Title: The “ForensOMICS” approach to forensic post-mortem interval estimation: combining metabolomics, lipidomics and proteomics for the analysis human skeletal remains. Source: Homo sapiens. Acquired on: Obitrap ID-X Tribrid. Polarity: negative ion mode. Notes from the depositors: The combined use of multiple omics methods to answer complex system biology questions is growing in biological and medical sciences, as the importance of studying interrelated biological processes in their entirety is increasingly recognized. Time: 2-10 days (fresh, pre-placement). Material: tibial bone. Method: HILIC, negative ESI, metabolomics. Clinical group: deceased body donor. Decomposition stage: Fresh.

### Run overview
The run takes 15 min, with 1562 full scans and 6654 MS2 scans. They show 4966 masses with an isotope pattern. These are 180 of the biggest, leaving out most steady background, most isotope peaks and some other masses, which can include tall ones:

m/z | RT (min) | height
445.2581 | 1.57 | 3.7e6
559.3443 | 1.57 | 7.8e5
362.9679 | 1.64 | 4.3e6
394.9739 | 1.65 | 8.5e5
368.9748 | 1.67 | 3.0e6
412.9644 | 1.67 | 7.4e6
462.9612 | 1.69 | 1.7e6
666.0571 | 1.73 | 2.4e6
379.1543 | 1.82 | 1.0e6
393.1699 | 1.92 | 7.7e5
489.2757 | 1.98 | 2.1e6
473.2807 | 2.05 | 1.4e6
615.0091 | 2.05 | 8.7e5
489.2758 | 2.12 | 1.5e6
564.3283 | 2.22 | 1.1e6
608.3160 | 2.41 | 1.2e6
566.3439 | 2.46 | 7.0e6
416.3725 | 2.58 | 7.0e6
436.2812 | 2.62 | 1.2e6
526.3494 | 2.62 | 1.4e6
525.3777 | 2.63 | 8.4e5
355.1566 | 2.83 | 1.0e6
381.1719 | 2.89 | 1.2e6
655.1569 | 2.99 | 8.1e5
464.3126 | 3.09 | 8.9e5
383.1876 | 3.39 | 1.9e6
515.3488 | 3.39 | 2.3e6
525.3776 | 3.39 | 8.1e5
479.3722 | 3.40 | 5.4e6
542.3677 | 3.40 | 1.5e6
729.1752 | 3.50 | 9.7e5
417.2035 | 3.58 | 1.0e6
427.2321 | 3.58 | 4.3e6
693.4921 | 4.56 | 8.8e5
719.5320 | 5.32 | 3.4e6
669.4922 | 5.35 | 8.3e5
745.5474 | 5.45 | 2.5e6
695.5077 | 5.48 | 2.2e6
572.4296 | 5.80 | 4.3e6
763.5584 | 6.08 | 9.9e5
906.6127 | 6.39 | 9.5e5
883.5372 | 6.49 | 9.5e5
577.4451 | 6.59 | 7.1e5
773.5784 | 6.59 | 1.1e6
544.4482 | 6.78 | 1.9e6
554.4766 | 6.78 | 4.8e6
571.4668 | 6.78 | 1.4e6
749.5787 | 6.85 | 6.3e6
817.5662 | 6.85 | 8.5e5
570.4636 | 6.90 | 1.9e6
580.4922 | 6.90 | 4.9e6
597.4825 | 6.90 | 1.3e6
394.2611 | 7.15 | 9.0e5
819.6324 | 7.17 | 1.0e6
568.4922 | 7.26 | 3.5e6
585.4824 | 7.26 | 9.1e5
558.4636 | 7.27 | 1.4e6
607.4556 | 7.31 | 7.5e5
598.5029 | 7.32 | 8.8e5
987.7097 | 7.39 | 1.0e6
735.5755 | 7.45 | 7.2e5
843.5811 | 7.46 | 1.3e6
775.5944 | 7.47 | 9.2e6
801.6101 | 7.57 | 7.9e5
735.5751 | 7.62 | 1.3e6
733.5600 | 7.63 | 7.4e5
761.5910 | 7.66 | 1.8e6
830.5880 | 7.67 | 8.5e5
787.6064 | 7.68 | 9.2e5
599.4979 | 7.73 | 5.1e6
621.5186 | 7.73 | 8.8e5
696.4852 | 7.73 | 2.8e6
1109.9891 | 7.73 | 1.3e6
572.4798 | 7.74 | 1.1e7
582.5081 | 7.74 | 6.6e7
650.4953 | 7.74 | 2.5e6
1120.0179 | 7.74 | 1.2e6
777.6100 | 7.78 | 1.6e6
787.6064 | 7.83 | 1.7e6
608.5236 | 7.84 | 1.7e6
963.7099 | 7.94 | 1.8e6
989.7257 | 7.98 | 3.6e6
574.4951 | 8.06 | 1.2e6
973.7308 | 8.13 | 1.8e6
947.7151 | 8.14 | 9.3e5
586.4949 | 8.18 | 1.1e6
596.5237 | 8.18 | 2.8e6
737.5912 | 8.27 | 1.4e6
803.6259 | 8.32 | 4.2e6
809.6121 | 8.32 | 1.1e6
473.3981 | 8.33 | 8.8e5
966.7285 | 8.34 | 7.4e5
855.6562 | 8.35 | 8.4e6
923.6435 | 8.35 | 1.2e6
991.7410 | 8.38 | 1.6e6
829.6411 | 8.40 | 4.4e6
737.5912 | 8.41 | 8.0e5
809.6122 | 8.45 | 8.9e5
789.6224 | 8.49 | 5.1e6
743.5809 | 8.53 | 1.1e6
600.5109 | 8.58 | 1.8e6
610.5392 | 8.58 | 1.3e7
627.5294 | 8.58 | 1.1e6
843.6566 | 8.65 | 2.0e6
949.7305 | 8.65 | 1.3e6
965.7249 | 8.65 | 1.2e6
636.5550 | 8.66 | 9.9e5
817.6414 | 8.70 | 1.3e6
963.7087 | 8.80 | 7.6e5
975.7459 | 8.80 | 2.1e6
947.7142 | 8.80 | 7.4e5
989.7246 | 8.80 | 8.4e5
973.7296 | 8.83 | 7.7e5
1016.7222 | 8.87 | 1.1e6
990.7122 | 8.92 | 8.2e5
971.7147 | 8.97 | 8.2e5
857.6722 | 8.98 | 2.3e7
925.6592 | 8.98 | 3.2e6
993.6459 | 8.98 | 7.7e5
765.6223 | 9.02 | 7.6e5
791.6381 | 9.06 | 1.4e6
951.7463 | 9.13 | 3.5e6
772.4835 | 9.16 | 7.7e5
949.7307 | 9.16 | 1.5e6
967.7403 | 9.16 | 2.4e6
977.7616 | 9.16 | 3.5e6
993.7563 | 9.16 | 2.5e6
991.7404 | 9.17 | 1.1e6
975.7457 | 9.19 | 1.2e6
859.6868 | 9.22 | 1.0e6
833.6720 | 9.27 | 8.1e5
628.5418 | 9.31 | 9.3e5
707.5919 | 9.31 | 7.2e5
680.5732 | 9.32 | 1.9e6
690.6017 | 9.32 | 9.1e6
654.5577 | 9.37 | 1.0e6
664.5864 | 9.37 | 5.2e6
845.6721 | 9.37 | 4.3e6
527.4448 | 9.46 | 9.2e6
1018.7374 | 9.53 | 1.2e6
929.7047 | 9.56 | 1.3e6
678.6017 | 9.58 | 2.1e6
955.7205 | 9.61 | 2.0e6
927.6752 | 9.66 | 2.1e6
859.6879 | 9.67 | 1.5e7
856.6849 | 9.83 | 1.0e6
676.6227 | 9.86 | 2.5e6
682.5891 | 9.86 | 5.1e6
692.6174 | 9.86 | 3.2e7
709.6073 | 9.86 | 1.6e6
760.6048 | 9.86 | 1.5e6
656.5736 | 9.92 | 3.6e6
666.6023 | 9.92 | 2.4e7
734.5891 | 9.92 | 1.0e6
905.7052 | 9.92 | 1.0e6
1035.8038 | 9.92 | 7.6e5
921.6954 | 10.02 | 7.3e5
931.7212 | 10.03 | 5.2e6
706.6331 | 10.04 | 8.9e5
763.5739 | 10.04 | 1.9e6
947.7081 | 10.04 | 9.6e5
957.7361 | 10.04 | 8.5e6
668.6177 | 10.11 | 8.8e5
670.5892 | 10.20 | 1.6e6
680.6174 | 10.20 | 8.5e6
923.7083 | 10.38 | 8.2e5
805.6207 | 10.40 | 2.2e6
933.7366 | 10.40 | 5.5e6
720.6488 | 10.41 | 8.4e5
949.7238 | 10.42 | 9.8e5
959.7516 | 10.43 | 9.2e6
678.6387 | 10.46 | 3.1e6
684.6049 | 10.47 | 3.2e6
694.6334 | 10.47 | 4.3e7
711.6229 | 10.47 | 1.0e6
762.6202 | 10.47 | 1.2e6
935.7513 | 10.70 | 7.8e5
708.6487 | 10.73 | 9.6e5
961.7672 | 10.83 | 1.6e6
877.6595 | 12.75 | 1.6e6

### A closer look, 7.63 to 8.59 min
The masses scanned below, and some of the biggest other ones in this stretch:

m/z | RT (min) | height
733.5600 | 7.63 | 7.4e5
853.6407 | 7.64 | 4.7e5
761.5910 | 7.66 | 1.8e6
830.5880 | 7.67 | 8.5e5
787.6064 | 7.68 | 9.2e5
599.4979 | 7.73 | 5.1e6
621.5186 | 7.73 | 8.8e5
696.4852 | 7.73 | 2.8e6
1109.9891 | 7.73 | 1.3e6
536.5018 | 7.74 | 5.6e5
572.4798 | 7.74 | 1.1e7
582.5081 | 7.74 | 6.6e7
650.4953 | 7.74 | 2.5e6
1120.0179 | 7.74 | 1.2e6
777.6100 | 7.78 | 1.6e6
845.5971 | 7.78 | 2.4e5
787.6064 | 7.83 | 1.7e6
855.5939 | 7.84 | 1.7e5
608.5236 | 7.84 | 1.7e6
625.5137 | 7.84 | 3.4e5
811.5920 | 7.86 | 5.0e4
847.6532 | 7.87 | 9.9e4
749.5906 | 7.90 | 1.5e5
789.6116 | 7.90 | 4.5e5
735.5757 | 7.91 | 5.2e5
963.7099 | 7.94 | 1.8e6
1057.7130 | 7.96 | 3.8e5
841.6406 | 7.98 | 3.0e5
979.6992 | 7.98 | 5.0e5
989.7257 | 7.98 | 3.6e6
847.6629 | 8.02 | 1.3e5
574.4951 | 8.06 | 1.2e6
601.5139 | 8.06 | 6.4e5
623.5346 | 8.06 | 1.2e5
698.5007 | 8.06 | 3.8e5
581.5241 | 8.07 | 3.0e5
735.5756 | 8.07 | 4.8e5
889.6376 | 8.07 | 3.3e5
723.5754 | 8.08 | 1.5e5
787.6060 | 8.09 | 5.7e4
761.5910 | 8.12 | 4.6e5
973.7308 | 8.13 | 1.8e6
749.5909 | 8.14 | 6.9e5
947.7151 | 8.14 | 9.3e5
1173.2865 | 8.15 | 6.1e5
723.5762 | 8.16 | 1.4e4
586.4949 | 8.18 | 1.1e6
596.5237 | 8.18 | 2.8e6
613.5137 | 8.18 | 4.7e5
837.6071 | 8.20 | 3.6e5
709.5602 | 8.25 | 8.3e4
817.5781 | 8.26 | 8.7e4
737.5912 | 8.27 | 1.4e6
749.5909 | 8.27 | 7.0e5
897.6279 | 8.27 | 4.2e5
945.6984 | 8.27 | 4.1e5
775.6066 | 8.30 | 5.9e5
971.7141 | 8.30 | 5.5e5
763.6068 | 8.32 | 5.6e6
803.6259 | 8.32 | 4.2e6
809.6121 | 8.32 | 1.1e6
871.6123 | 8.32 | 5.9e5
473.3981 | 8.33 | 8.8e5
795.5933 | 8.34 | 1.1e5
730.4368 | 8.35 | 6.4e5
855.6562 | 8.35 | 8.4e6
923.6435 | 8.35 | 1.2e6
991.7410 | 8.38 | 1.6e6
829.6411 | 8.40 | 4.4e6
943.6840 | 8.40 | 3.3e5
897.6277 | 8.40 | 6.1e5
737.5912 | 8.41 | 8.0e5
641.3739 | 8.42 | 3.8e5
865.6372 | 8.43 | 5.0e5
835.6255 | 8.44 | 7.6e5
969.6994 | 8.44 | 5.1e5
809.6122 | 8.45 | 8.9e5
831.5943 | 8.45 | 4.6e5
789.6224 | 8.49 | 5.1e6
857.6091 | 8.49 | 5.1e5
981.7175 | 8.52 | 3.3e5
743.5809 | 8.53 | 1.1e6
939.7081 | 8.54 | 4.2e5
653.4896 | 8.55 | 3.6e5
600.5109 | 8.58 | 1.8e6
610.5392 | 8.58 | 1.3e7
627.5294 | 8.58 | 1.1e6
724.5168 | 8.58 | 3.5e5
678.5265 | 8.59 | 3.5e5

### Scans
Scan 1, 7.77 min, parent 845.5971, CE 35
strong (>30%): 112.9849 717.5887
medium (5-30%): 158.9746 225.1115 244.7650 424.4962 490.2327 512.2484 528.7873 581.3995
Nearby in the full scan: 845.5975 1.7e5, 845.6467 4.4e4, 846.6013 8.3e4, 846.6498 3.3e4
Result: The ion is C43H87N2NaO10P-. Another ion of the same compound would help confirm this. Confidence 0.93.

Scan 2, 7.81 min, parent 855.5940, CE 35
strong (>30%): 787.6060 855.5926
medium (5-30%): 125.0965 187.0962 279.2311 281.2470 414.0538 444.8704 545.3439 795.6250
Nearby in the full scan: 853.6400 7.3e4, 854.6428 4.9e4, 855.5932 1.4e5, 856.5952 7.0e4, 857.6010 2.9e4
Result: Ion formula probably C49H84NaO10-.

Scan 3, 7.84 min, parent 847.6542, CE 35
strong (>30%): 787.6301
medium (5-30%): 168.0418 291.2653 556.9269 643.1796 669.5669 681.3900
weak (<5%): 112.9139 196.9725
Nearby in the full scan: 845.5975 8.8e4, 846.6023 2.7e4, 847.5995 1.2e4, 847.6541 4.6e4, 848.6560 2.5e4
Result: Neutral losses: C2H4O2 to 787.6301. Likely the lipid SM 40:1;O3 (C45H91N2O7P, [M+HCOO]-). This scan alone may not settle the call. Confidence 0.73.

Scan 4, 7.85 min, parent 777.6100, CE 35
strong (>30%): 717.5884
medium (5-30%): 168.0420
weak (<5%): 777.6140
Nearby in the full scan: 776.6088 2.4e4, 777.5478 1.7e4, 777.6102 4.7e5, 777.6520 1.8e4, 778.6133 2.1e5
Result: Fragment formulas: 717.5884 C40H82N2O6P-, 168.0420 C4H11NO4P-. Lipid SM 36:0;O2 (C41H85N2O6P, [M+HCOO]-); chains and positions are not fixed. Confidence 0.96.

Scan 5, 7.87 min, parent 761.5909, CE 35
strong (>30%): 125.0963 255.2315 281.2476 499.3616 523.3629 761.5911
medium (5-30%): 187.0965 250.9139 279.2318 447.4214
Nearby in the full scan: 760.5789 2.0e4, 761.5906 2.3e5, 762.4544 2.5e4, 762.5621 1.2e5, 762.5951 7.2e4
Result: Ion formula probably C46H81O8-.

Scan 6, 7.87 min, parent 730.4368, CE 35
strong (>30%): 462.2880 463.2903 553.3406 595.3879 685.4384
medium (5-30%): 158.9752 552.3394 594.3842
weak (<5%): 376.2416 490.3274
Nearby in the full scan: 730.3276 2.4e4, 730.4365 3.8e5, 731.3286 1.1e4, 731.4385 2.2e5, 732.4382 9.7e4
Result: Ranked ion formulas (unconfirmed): C37H64NO13- 0.49.

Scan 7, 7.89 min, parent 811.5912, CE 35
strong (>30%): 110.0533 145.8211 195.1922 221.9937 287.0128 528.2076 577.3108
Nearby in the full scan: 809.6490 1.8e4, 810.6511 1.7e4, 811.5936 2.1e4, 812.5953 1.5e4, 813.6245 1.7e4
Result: Ion formula probably C43H85N2NaO8P-. Another ion of the same compound would help confirm this. Some main peaks are unassigned, so the spectrum may be mixed.

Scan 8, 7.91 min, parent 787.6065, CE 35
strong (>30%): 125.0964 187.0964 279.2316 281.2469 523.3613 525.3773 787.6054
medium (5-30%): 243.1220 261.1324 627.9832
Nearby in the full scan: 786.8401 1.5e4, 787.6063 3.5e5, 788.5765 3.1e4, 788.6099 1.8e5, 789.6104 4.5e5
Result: Assigned product ions: 525.3773 C30H53O7-, 281.2469 C18H33O2-, 279.2316 C18H31O2-, 125.0964 C8H13O-. Ion formula probably C48H83O8-.

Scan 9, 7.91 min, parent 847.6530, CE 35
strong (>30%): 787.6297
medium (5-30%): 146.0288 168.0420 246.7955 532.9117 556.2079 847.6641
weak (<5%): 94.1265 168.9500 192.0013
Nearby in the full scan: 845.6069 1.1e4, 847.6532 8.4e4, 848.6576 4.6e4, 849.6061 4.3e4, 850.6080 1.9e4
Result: Neutral losses: C2H4O2 to 787.6297. Likely the lipid SM 40:1;O3 (C45H91N2O7P, [M+HCOO]-). This scan alone may not settle the call. Confidence 0.73.

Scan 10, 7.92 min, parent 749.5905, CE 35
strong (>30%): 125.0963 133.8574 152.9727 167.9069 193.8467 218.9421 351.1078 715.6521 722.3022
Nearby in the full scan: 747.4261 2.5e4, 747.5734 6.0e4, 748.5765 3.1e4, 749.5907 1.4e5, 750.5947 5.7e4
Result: The ion is C45H81O8-. This scan alone may not settle the call. Some main peaks are unassigned, so the spectrum may be mixed.

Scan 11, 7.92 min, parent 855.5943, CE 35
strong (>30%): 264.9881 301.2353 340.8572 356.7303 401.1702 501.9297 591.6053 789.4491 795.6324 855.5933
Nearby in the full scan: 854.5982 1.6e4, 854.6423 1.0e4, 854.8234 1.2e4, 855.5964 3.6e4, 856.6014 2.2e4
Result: The ion is C49H84NaO10-. Another ion of the same compound would help confirm this. Some main peaks are unassigned, so the spectrum may be mixed.

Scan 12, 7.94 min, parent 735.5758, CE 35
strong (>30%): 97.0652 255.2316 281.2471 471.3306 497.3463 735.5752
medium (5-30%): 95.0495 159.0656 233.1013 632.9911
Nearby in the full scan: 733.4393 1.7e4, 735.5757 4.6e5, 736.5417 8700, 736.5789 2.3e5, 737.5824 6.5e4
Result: Ion formula probably C44H79O8-.

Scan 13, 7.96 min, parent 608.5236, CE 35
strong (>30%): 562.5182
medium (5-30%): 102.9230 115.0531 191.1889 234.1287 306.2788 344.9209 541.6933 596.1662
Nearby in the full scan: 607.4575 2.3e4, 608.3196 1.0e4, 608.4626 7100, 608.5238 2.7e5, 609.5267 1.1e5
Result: Neutral losses: CH2O2 to 562.5182. Assigned ions: 562.5182 C36H68NO3-, 306.2788 C20H36NO-. Ion formula probably C37H70NO5-. Confidence 0.77.

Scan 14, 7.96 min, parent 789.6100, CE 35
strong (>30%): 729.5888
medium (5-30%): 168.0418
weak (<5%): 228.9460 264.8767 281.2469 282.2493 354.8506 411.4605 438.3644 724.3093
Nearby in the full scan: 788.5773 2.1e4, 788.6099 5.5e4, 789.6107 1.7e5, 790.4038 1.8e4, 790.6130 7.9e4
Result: Fragment formulas: 729.5888 C41H82N2O6P-, 168.0418 C4H11NO4P-. Fragments are those of a sphingomyelin. Mass fits SM 37:1;O2, C42H85N2O6P, as [M+HCOO]-.

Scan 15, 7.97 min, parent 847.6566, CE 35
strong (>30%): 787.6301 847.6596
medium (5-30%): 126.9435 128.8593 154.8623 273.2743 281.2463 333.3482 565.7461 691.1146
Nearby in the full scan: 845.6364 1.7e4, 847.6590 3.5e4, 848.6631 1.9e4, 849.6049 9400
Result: Neutral losses: C2H4O2 to 787.6301. Likely the lipid SM 40:1;O3 (C45H91N2O7P, [M+HCOO]-). This scan alone may not settle the call. Confidence 0.73.

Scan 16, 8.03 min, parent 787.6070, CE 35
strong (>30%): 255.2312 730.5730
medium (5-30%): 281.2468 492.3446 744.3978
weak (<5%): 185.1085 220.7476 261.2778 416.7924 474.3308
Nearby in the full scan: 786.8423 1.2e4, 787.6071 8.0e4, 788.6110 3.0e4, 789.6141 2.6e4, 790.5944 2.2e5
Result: Ion formula probably C48H83O8-.

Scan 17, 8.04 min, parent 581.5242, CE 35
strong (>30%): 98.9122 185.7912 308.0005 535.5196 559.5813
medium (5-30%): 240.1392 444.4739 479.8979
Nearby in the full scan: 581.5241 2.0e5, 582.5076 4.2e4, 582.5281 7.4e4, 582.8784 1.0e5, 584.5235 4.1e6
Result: Neutral losses: CH2O2 to 535.5196. Ion formula probably C35H69N2O4-. Some main peaks are unassigned, so the spectrum may be mixed.

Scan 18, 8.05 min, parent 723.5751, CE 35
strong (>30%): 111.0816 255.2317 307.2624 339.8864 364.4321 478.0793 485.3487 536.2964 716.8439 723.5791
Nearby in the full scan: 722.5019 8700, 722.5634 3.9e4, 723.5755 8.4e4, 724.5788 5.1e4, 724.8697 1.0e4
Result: Likely formula C43H80O8 ([M-H]-, ion C43H79O8-). Confidence 0.93. Class: Glycerolipids. This scan alone may not settle the call.

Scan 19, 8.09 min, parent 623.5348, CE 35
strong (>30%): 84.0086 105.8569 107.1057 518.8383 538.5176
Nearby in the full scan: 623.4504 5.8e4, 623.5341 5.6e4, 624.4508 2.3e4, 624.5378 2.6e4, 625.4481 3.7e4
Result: Reads as inorganic or metal-containing ion. Confidence 0.65. The spectrum may be mixed.

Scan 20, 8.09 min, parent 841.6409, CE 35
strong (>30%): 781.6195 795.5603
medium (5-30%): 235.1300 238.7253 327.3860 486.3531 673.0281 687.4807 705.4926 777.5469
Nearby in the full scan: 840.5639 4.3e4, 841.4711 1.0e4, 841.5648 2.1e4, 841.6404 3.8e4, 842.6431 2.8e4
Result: Neutral losses: C2H4O2 to 781.6195. Lipid SM 41:3;O2 (C46H89N2O6P, [M+HCOO]-); chains and positions are not fixed. This scan alone may not settle the call. Confidence 0.92.

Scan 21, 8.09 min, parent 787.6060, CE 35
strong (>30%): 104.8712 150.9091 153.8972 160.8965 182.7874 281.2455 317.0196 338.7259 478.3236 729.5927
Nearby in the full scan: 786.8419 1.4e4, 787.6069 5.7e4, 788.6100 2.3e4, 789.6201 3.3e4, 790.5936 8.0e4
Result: Ion formula probably C48H83O8-. This scan alone may not settle the call. Some main peaks are unassigned, so the spectrum may be mixed.

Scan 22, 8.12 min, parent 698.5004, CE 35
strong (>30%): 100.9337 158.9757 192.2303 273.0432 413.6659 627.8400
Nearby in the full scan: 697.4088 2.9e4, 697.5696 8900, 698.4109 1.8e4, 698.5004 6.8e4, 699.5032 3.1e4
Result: Reads as inorganic or metal-containing ion. Confidence 0.65.

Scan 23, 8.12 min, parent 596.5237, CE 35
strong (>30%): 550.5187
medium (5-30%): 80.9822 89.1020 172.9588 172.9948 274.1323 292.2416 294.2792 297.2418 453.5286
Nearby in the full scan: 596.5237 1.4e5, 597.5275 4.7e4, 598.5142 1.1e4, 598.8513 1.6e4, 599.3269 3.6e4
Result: Neutral losses: CH2O2 to 550.5187. Fragment formulas: 550.5187 C35H68NO3-, 297.2418 C18H33O3-, 294.2792 C19H36NO-. Ion formula probably C36H70NO5-. Confidence 0.76. Class: Sphingolipids.

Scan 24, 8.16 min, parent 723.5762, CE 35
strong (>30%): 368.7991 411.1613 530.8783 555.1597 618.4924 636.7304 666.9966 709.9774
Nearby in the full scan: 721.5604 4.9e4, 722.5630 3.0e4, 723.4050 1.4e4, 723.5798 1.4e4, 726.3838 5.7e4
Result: The ion is C43H79O8-. This scan alone may not settle the call. Some main peaks are unassigned, so the spectrum may be mixed. The spectrum may be mixed.

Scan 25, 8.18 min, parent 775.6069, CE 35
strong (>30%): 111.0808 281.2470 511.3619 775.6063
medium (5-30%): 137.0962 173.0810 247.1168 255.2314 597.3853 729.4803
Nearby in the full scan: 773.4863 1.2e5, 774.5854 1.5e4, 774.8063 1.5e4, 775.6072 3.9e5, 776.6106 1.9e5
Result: Fragments: 511.3619 C29H51O7-, 281.2470 C18H33O2-, 255.2314 C16H31O2-, 247.1168 C11H19O6-, 173.0810 C8H13O4-, 111.0808 C7H11O-. Ion formula probably C47H83O8-.

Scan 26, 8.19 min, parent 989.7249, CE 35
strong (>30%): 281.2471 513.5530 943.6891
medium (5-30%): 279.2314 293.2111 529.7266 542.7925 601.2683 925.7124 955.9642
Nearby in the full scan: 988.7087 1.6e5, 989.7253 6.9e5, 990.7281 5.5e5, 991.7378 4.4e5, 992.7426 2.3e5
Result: Neutral losses: CH2O2 + H2O to 925.7124.

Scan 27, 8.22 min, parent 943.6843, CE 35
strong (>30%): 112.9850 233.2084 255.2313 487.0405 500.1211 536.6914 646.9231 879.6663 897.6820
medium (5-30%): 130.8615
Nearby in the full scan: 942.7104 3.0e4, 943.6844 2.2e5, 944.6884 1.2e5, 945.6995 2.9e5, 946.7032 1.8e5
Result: Neutral losses: CH2O2 to 897.6820, CH2O2 + H2O to 879.6663.

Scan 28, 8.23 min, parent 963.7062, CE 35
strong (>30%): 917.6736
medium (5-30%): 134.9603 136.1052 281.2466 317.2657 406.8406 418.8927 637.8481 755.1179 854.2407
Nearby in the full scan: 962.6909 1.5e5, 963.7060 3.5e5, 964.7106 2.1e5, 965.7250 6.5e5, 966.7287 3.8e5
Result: Assigned product ions: 317.2657 C18H37O4-, 281.2466 C18H33O2-. Ion formula probably C56H100O10P-. Some main peaks are unassigned, so the spectrum may be mixed.

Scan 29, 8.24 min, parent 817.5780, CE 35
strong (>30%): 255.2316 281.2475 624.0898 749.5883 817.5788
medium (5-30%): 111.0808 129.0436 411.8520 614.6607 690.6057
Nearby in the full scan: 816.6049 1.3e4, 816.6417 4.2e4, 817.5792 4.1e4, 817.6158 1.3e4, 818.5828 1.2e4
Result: Ion formula probably C46H82NaO10-. Another ion of the same compound would help confirm this.

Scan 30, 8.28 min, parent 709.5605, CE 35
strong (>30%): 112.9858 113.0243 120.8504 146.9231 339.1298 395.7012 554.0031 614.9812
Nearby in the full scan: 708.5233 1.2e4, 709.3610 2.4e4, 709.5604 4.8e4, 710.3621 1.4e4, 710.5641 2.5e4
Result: Ion formula probably C42H77O8-. Another ion of the same compound would help confirm this. Some main peaks are unassigned, so the spectrum may be mixed.

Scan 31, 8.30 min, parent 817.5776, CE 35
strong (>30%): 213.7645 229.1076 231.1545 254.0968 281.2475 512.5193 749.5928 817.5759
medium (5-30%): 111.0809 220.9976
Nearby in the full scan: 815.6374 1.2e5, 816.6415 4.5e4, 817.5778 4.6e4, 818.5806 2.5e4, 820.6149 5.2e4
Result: Ion formula probably C46H82NaO10-. Another ion of the same compound would help confirm this. Confidence 0.53.

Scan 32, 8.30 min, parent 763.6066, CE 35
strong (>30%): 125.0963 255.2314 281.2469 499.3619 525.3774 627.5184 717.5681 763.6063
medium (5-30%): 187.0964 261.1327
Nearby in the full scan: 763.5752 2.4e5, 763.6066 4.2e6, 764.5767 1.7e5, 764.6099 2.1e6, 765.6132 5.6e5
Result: Neutral losses: C2H6O to 717.5681. Fragment formulas: 627.5184 C37H71O7-, 499.3619 C28H51O7-, 281.2469 C18H33O2-, 125.0963 C8H13O-. Ion formula probably C46H83O8-.

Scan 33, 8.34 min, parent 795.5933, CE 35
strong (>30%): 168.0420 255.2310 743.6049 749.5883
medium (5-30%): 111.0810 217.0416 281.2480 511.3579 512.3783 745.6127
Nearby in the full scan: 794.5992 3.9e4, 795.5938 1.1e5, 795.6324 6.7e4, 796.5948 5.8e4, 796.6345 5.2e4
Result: Neutral losses: CH2O2 to 749.5883. The ion is C46H83O10-. Another ion of the same compound would help confirm this. Confidence 0.94.

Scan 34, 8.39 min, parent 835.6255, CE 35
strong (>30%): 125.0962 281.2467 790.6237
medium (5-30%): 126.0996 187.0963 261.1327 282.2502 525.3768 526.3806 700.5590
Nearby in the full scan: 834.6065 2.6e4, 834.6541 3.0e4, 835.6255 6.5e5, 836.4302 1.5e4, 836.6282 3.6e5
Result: The ion is C49H87O10-. Confidence 0.97. Class: Glycerolipids. Another ion of the same compound would help confirm this.

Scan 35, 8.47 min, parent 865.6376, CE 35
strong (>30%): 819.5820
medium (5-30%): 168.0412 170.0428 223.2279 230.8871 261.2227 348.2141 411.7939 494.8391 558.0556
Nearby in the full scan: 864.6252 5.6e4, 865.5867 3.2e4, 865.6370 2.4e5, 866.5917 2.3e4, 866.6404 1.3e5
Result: Ion formula probably C47H91N2NaO8P-. Another ion of the same compound would help confirm this. Confidence 0.80.

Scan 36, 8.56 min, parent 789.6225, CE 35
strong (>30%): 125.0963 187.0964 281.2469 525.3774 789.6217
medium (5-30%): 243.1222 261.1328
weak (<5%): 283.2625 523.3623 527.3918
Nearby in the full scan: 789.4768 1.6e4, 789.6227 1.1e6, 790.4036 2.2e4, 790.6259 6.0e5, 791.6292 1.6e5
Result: Assigned ions: 525.3774 C30H53O7-, 281.2469 C18H33O2-. Ion formula probably C48H85O8-.

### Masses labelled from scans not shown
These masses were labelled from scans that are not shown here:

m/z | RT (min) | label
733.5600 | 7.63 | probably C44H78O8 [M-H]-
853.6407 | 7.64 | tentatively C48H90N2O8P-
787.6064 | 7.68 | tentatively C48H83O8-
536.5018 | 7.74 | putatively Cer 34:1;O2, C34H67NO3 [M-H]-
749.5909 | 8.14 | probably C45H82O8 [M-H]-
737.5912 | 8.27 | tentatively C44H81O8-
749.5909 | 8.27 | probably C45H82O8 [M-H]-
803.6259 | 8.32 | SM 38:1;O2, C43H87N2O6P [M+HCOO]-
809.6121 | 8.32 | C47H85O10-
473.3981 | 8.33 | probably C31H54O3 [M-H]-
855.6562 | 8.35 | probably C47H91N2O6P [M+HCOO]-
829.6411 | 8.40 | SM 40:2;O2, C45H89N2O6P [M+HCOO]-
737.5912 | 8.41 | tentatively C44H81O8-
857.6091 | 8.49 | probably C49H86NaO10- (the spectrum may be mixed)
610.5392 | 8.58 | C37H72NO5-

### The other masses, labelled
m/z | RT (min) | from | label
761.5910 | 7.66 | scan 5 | tentatively C46H81O8-
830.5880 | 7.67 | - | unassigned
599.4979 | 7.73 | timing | probably [M+NO3]- of the molecule that gives 536.5018 (putatively Cer 34:1;O2)
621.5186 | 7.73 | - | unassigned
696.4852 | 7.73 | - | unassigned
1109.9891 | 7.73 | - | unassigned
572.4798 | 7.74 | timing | probably [M+Cl]- of the molecule that gives 536.5018 (putatively Cer 34:1;O2)
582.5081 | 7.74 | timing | probably [M+HCOO]- of the molecule that gives 536.5018 (putatively Cer 34:1;O2)
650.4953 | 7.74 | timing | probably [M+CF3COO]- of the molecule that gives 536.5018 (putatively Cer 34:1;O2)
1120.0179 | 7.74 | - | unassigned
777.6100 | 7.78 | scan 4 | SM 36:0;O2, C41H85N2O6P [M+HCOO]-
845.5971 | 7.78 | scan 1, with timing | probably [M+HCOO+HCOONa]- of the molecule that gives 777.6100 (SM 36:0;O2)
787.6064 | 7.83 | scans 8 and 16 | tentatively C48H83O8-
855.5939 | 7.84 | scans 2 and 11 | tentatively C49H84NaO10-
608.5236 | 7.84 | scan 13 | tentatively C37H70NO5-
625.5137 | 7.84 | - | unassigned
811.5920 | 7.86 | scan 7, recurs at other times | tentatively C43H85N2NaO8P- (the spectrum may be mixed) (perhaps background, or a peak's tail)
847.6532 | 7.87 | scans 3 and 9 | likely SM 40:1;O3, C45H91N2O7P [M+HCOO]-
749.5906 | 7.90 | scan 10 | probably C45H81O8- (the spectrum may be mixed)
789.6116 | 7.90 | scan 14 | SM 37:1;O2, C42H85N2O6P [M+HCOO]-
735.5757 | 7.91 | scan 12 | tentatively C44H79O8-
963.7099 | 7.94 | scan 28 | tentatively C56H100O10P- (the spectrum may be mixed)
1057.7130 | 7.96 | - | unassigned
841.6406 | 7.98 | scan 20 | likely SM 41:3;O2, C46H89N2O6P [M+HCOO]-
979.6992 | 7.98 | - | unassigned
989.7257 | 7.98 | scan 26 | unassigned
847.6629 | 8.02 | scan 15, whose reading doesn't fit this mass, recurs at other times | unassigned (perhaps background, or a peak's tail)
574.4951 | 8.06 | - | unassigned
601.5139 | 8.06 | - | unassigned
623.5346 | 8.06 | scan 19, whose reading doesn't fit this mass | unassigned
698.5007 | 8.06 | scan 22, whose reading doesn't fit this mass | unassigned
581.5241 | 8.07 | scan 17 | tentatively C35H69N2O4- (the spectrum may be mixed)
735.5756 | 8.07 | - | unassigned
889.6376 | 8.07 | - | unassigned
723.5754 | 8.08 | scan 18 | probably C43H80O8 [M-H]-
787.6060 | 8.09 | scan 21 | tentatively C48H83O8- (the spectrum may be mixed)
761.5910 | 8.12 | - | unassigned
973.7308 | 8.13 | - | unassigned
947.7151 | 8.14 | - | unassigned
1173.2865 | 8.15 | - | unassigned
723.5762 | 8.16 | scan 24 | probably C43H79O8- (the spectrum may be mixed)
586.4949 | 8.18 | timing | probably [M+Cl]- of the molecule that gives 596.5237 (tentatively C35H69NO3)
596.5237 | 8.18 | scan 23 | tentatively C36H70NO5-, which with 586.4949 and 613.5137 fits [M+HCOO]- of C35H69NO3
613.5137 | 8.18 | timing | probably [M+NO3]- of the molecule that gives 596.5237 (tentatively C35H69NO3)
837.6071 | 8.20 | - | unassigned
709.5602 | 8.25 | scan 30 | tentatively C42H77O8- (the spectrum may be mixed)
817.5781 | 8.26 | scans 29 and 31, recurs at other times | tentatively C46H82NaO10- (perhaps background, or a peak's tail)
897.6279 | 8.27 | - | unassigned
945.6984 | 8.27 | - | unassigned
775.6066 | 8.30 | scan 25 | tentatively C47H83O8-
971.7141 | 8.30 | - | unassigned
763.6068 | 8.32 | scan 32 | tentatively C46H83O8-
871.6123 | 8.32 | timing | probably [M+HCOO+HCOONa]- of the molecule that gives 803.6259 (SM 38:1;O2)
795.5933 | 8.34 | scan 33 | probably C46H83O10-
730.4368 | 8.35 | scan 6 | unassigned
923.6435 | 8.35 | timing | probably [M+HCOO+HCOONa]- of the molecule that gives 855.6562 (C47H91N2O6P)
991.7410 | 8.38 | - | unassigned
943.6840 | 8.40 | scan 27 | unassigned
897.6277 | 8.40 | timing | probably [M+HCOO+HCOONa]- of the molecule that gives 829.6411 (SM 40:2;O2)
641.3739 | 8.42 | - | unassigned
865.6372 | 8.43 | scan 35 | tentatively C47H91N2NaO8P-
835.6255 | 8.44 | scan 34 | probably C49H87O10-
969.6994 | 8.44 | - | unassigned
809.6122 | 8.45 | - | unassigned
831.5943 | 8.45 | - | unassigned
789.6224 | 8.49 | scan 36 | tentatively C48H85O8-
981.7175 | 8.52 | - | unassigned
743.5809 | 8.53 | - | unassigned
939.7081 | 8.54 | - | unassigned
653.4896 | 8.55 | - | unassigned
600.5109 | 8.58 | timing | probably [M+Cl]- of the molecule that gives 610.5392 (C36H71NO3)
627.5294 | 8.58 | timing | probably [M+NO3]- of the molecule that gives 610.5392 (C36H71NO3)
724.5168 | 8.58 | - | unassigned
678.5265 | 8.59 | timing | probably [M+HCOO+HCOONa]- of the molecule that gives 610.5392 (C36H71NO3)

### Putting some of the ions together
- At 7.74 min, 5 masses probably come from one molecule, putatively Cer 34:1;O2 (C34H67NO3): 536.5018 [M-H]-, 582.5081 [M+HCOO]-, 572.4798 [M+Cl]-, 599.4979 [M+NO3]- and 650.4953 [M+CF3COO]-.
- At 7.78 min, 2 masses probably come from one molecule, SM 36:0;O2 (C41H85N2O6P): 777.6100 [M+HCOO]- and 845.5971 [M+HCOO+HCOONa]-.
- At 8.18 min, 3 masses probably come from one molecule, C35H69NO3: 596.5237 [M+HCOO]-, 586.4949 [M+Cl]- and 613.5137 [M+NO3]-.
- At 8.32 min, 2 masses probably come from one molecule, SM 38:1;O2 (C43H87N2O6P): 803.6259 [M+HCOO]- and 871.6123 [M+HCOO+HCOONa]-.
- At 8.35 min, 2 masses probably come from one molecule, C47H91N2O6P: 855.6562 [M+HCOO]- and 923.6435 [M+HCOO+HCOONa]-.
- At 8.40 min, 2 masses probably come from one molecule, SM 40:2;O2 (C45H89N2O6P): 829.6411 [M+HCOO]- and 897.6277 [M+HCOO+HCOONa]-.
- At 8.58 min, 4 masses probably come from one molecule, C36H71NO3: 610.5392 [M+HCOO]-, 600.5109 [M+Cl]-, 627.5294 [M+NO3]- and 678.5265 [M+HCOO+HCOONa]-.